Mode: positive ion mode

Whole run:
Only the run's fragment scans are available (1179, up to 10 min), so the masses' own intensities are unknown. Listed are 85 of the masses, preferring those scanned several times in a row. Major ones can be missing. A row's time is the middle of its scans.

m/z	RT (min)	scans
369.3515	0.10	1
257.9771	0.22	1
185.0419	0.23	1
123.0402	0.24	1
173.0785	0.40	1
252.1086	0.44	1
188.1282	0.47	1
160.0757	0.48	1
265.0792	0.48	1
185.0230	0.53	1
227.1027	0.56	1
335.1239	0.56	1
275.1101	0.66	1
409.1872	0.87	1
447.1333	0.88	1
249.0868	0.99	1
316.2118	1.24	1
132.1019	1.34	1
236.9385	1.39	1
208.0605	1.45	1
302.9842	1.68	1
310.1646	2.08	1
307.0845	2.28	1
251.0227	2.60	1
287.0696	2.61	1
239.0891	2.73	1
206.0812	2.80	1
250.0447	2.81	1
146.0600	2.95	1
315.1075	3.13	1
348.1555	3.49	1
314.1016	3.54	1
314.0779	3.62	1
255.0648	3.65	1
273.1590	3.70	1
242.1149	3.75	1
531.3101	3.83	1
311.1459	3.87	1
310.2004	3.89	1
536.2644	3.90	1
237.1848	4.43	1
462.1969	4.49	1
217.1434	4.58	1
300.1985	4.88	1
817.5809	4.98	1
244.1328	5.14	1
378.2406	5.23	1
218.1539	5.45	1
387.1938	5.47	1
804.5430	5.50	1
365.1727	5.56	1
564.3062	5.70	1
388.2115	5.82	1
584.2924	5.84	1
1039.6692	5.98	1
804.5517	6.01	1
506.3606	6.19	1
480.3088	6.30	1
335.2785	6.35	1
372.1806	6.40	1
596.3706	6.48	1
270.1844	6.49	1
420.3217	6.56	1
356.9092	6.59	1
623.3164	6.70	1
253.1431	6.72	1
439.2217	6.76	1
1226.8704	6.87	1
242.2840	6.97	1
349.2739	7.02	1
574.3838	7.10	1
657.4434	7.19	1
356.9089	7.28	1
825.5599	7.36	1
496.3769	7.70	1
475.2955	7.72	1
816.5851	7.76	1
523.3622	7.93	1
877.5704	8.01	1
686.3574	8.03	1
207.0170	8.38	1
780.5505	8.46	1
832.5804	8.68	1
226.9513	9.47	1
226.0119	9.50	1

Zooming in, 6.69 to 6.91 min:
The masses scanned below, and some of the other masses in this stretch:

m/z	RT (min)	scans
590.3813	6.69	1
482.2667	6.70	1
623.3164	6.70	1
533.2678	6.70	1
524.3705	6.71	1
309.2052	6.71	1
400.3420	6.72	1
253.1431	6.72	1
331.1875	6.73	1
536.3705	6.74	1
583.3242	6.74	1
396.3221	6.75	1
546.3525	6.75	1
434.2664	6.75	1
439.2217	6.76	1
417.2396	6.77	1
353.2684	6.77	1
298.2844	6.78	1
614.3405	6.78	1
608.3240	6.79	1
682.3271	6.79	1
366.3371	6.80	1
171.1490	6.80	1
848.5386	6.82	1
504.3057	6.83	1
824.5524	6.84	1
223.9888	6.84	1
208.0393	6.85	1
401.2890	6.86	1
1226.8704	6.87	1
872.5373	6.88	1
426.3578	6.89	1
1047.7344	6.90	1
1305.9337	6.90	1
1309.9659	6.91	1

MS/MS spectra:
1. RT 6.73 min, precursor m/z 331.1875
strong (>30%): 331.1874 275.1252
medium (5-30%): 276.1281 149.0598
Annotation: Best ion formula, uncertain: C18H28NaO4+. This scan alone may not settle the call.
Fragment ions: 149.0598 C9H9O2+; 275.1252 C14H20NaO4+ (loss of C4H8); 331.1874 C18H28NaO4+ (precursor)

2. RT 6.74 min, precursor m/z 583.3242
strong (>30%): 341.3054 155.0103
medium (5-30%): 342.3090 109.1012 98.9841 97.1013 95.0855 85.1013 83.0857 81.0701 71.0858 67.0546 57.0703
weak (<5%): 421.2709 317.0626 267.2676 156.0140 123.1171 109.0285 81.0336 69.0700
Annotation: Probably LPI 18:0, C27H53O12P, as [M+H-H2O]+.
Fragment ions: 57.0703 C4H9+; 67.0546 C5H7+; 71.0858 C5H11+; 81.0701 C6H9+; 83.0857 C6H11+; 85.1013 C6H13+; 95.0855 C7H11+; 97.1013 C7H13+; 98.9841 H4O4P+; 109.1012 C8H13+; 123.1171 C9H15+; 155.0103 C3H8O5P+; 267.2676 C18H35O+; 341.3054 C21H41O3+; 421.2709 C21H42O6P+

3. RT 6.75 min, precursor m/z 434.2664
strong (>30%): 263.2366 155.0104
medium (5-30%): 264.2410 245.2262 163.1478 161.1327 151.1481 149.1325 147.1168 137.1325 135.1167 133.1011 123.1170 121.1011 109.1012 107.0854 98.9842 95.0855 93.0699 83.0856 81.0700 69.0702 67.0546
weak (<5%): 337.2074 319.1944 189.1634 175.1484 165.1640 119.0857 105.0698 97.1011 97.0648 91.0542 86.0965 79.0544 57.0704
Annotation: Best ion formula, uncertain: C21H41NO6P+.
Candidates for C21H37O6P [M+NH4]+, with the chance of each: CPA(18:2(9Z,12Z)/0:0), CCCCCC=CCC=CCCCCCCCC(=O)OCC1COP(=O)(O)O1, p=0.44; other, p=0.56
Fragment ions: 67.0546 C5H7+; 69.0702 C5H9+; 81.0700 C6H9+; 83.0856 C6H11+; 93.0699 C7H9+; 95.0855 C7H11+; 97.1011 C7H13+; 98.9842 H4O4P+; 107.0854 C8H11+; 109.1012 C8H13+; 119.0857 C9H11+; 121.1011 C9H13+; 123.1170 C9H15+; 133.1011 C10H13+; 135.1167 C10H15+; 137.1325 C10H17+; 147.1168 C11H15+; 149.1325 C11H17+; 151.1481 C11H19+; 155.0104 C3H8O5P+; 161.1327 C12H17+; 163.1478 C12H19+; 165.1640 C12H21+; 175.1484 C13H19+; 245.2262 C18H29+; 263.2366 C18H31O+

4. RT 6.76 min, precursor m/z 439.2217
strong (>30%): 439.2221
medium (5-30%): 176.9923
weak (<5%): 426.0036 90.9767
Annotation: Best ion formula, uncertain: C21H37NaO6P+.
Candidates for C21H37O6P [M+Na]+, with the chance of each: CPA(18:2(9Z,12Z)/0:0), CCCCCC=CCC=CCCCCCCCC(=O)OCC1COP(=O)(O)O1, p=0.21; other, p=0.79
Fragment ions: 176.9923 C3H7NaO5P+; 439.2221 C21H37NaO6P+ (precursor)

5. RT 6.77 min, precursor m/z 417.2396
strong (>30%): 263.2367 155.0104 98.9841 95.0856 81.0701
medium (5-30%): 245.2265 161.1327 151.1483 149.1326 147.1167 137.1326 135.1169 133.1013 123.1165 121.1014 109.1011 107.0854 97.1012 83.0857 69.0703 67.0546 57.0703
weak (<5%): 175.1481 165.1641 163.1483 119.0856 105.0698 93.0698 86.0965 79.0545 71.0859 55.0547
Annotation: Best ion formula, uncertain: C21H38O6P+.
Candidates for C21H37O6P [M+H]+, with the chance of each: CPA(18:2(9Z,12Z)/0:0), CCCCCC=CCC=CCCCCCCCC(=O)OCC1COP(=O)(O)O1, p=0.43; other, p=0.57
Fragment ions: 57.0703 C4H9+; 67.0546 C5H7+; 69.0703 C5H9+; 81.0701 C6H9+; 83.0857 C6H11+; 95.0856 C7H11+; 97.1012 C7H13+; 98.9841 H4O4P+; 107.0854 C8H11+; 109.1011 C8H13+; 121.1014 C9H13+; 123.1165 C9H15+; 133.1013 C10H13+; 135.1169 C10H15+; 137.1326 C10H17+; 147.1167 C11H15+; 149.1326 C11H17+; 151.1483 C11H19+; 155.0104 C3H8O5P+; 161.1327 C12H17+; 245.2265 C18H29+; 263.2367 C18H31O+

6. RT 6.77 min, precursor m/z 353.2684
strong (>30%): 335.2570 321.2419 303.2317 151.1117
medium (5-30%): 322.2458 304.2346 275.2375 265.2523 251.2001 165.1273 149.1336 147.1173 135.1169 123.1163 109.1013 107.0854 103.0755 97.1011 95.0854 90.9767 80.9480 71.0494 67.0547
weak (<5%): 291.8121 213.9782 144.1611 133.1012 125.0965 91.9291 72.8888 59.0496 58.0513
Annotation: C21H37O4+; most likely C21H36O4 as [M+H]+. No structure assigned.
Fragment ions: 67.0547 C5H7+; 71.0494 C4H7O+; 95.0854 C7H11+; 97.1011 C7H13+; 103.0755 C5H11O2+; 107.0854 C8H11+; 109.1013 C8H13+; 123.1163 C9H15+; 125.0965 C8H13O+; 133.1012 C10H13+; 135.1169 C10H15+; 147.1173 C11H15+; 151.1117 C10H15O+; 165.1273 C11H17O+; 251.2001 C16H27O2+; 265.2523 C18H33O+ (loss of C3H4O3); 275.2375 C19H31O+ (loss of C2H6O3); 303.2317 C20H31O2+; 321.2419 C20H33O3+ (loss of CH4O); 335.2570 C21H35O3+ (loss of H2O)

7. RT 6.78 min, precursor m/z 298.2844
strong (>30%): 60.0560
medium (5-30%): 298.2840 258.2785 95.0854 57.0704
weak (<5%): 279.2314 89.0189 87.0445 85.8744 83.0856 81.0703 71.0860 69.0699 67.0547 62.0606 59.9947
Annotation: C17H36N3O+; most likely C17H35N3O as [M+H]+. No structure assigned.
Candidates for C17H35N3O [M+H]+, with the chance of each: N-(diaminomethylidene)hexadecanamide, CCCCCCCCCCCCCCCC(=O)N=C(N)N, p=0.14; other, p=0.86
Fragment ions: 57.0704 C4H9+; 69.0699 C5H9+; 95.0854 C7H11+; 258.2785 C16H36NO+ (loss of CN2); 298.2840 C17H36N3O+ (precursor)

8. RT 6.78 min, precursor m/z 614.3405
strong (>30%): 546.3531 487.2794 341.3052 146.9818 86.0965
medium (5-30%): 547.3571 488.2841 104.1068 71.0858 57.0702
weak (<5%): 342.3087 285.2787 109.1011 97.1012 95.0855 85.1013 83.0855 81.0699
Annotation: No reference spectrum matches. No confident formula. Low-mass fragments fit 104.1068 C5H14NO+, 86.0965 C5H12N+, 71.0858 C5H11+, 57.0702 C4H9+. Often a marker: 86.0965 (leucine or isoleucine immonium); isomers are possible.

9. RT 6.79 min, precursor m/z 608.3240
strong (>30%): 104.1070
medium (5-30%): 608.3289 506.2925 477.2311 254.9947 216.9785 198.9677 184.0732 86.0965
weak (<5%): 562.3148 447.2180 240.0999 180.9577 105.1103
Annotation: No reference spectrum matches. No confident formula. Low-mass fragments fit 104.1070 C5H14NO+, 86.0965 C5H12N+. Often a marker: 104.1070 (choline); isomers are possible.

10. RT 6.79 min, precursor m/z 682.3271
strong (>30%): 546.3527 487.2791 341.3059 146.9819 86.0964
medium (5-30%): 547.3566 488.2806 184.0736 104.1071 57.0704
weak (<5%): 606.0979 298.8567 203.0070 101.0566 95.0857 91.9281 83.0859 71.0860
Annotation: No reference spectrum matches. No confident formula. Low-mass fragments fit 104.1071 C5H14NO+, 86.0964 C5H12N+, 57.0704 C4H9+. Often a marker: 104.1071 (choline); isomers are possible.

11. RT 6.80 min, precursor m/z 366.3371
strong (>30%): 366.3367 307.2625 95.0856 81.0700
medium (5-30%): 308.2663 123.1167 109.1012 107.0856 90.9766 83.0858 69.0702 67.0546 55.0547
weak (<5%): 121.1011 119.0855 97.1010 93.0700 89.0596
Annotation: A weak lead: FA 18:2 ester of choline, C23H44NO2, [M]+.
Fragment ions: 55.0547 C4H7+; 67.0546 C5H7+; 69.0702 C5H9+; 81.0700 C6H9+; 83.0858 C6H11+; 93.0700 C7H9+; 95.0856 C7H11+; 97.1010 C7H13+; 107.0856 C8H11+; 109.1012 C8H13+; 121.1011 C9H13+; 123.1167 C9H15+; 307.2625 C20H35O2+ (loss of C3H9N); 366.3367 C23H44NO2+ (precursor)

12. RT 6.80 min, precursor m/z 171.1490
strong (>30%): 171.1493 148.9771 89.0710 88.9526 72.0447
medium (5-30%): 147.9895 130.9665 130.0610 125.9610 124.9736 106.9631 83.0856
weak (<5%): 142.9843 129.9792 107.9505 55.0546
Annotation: C9H19N2O+; most likely C9H18N2O as [M+H]+. No structure assigned.

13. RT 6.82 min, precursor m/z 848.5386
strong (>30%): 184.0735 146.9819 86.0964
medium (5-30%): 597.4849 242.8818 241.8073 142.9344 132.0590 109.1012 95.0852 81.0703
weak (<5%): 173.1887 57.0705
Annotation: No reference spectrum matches. No confident formula. Low-mass fragments fit 109.1012 C8H13+, 95.0852 C7H11+, 86.0964 C5H12N+, 81.0703 C6H9+.

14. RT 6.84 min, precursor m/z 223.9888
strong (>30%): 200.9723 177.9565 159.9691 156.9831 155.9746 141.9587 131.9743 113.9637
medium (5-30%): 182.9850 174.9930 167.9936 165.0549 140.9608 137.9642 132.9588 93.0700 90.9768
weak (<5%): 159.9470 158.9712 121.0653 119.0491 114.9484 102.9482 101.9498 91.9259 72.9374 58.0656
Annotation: Reads as inorganic or metal-containing ion.

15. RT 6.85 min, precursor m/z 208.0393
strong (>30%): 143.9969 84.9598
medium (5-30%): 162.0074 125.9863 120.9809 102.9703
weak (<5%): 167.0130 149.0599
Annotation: Likely calcium adduct ion: CaC7H10N3O2+.

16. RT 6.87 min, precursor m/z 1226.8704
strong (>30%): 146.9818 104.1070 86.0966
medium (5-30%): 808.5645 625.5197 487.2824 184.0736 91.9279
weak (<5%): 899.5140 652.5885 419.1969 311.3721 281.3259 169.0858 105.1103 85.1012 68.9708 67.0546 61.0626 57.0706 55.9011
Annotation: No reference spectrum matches. No confident formula. Low-mass fragments fit 104.1070 C5H14NO+, 86.0966 C5H12N+. Often a marker: 104.1070 (choline); isomers are possible.

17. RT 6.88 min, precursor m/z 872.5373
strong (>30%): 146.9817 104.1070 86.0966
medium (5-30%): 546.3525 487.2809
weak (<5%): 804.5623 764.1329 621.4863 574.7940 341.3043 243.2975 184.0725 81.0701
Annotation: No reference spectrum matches. No confident formula. Low-mass fragments fit 104.1070 C5H14NO+, 86.0966 C5H12N+. Often a marker: 104.1070 (choline); isomers are possible.

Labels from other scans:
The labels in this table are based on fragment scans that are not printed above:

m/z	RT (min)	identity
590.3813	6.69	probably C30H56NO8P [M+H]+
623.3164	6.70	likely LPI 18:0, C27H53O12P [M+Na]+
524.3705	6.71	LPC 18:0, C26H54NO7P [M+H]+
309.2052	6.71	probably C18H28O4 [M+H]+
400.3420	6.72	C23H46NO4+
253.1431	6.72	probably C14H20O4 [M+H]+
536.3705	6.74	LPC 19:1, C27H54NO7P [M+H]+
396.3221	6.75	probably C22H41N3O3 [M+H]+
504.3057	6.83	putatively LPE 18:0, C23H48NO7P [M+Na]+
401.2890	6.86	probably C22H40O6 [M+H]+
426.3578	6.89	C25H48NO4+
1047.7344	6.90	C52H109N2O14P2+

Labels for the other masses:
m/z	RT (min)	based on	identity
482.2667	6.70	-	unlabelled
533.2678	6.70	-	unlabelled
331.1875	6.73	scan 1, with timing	probably [M+Na]+ of the molecule that gives 309.2052 (C18H28O4)
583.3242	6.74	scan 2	likely LPI 18:0, C27H53O12P [M+H-H2O]+
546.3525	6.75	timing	probably [M+Na]+ of the molecule that gives 524.3705 (LPC 18:0)
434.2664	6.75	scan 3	tentatively C21H41NO6P+
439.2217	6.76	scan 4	tentatively C21H37NaO6P+
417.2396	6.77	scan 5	tentatively C21H38O6P+
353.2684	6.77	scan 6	probably C21H36O4 [M+H]+
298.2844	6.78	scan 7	probably C17H35N3O [M+H]+
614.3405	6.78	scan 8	unlabelled
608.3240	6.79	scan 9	unlabelled
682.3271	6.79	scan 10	unlabelled
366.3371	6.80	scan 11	tentatively FA 18:2 ester of choline, C23H44NO2 [M]+
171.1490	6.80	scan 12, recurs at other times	probably C9H18N2O [M+H]+ (perhaps background, or a peak's tail)
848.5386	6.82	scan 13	unlabelled
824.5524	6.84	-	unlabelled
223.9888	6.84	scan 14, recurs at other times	probably an inorganic or metal-containing ion (perhaps background, or a peak's tail)
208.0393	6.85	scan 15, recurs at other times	probably a calcium adduct ion (perhaps background, or a peak's tail)
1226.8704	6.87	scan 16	unlabelled
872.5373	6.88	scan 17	unlabelled
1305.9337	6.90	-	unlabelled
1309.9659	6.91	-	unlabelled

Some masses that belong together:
- At 6.71 min, 2 masses probably come from one molecule, LPC 18:0 (C26H54NO7P): 524.3705 [M+H]+ and 546.3525 [M+Na]+.
- At 6.71 min, 2 masses probably come from one molecule, C18H28O4: 309.2052 [M+H]+ and 331.1875 [M+Na]+.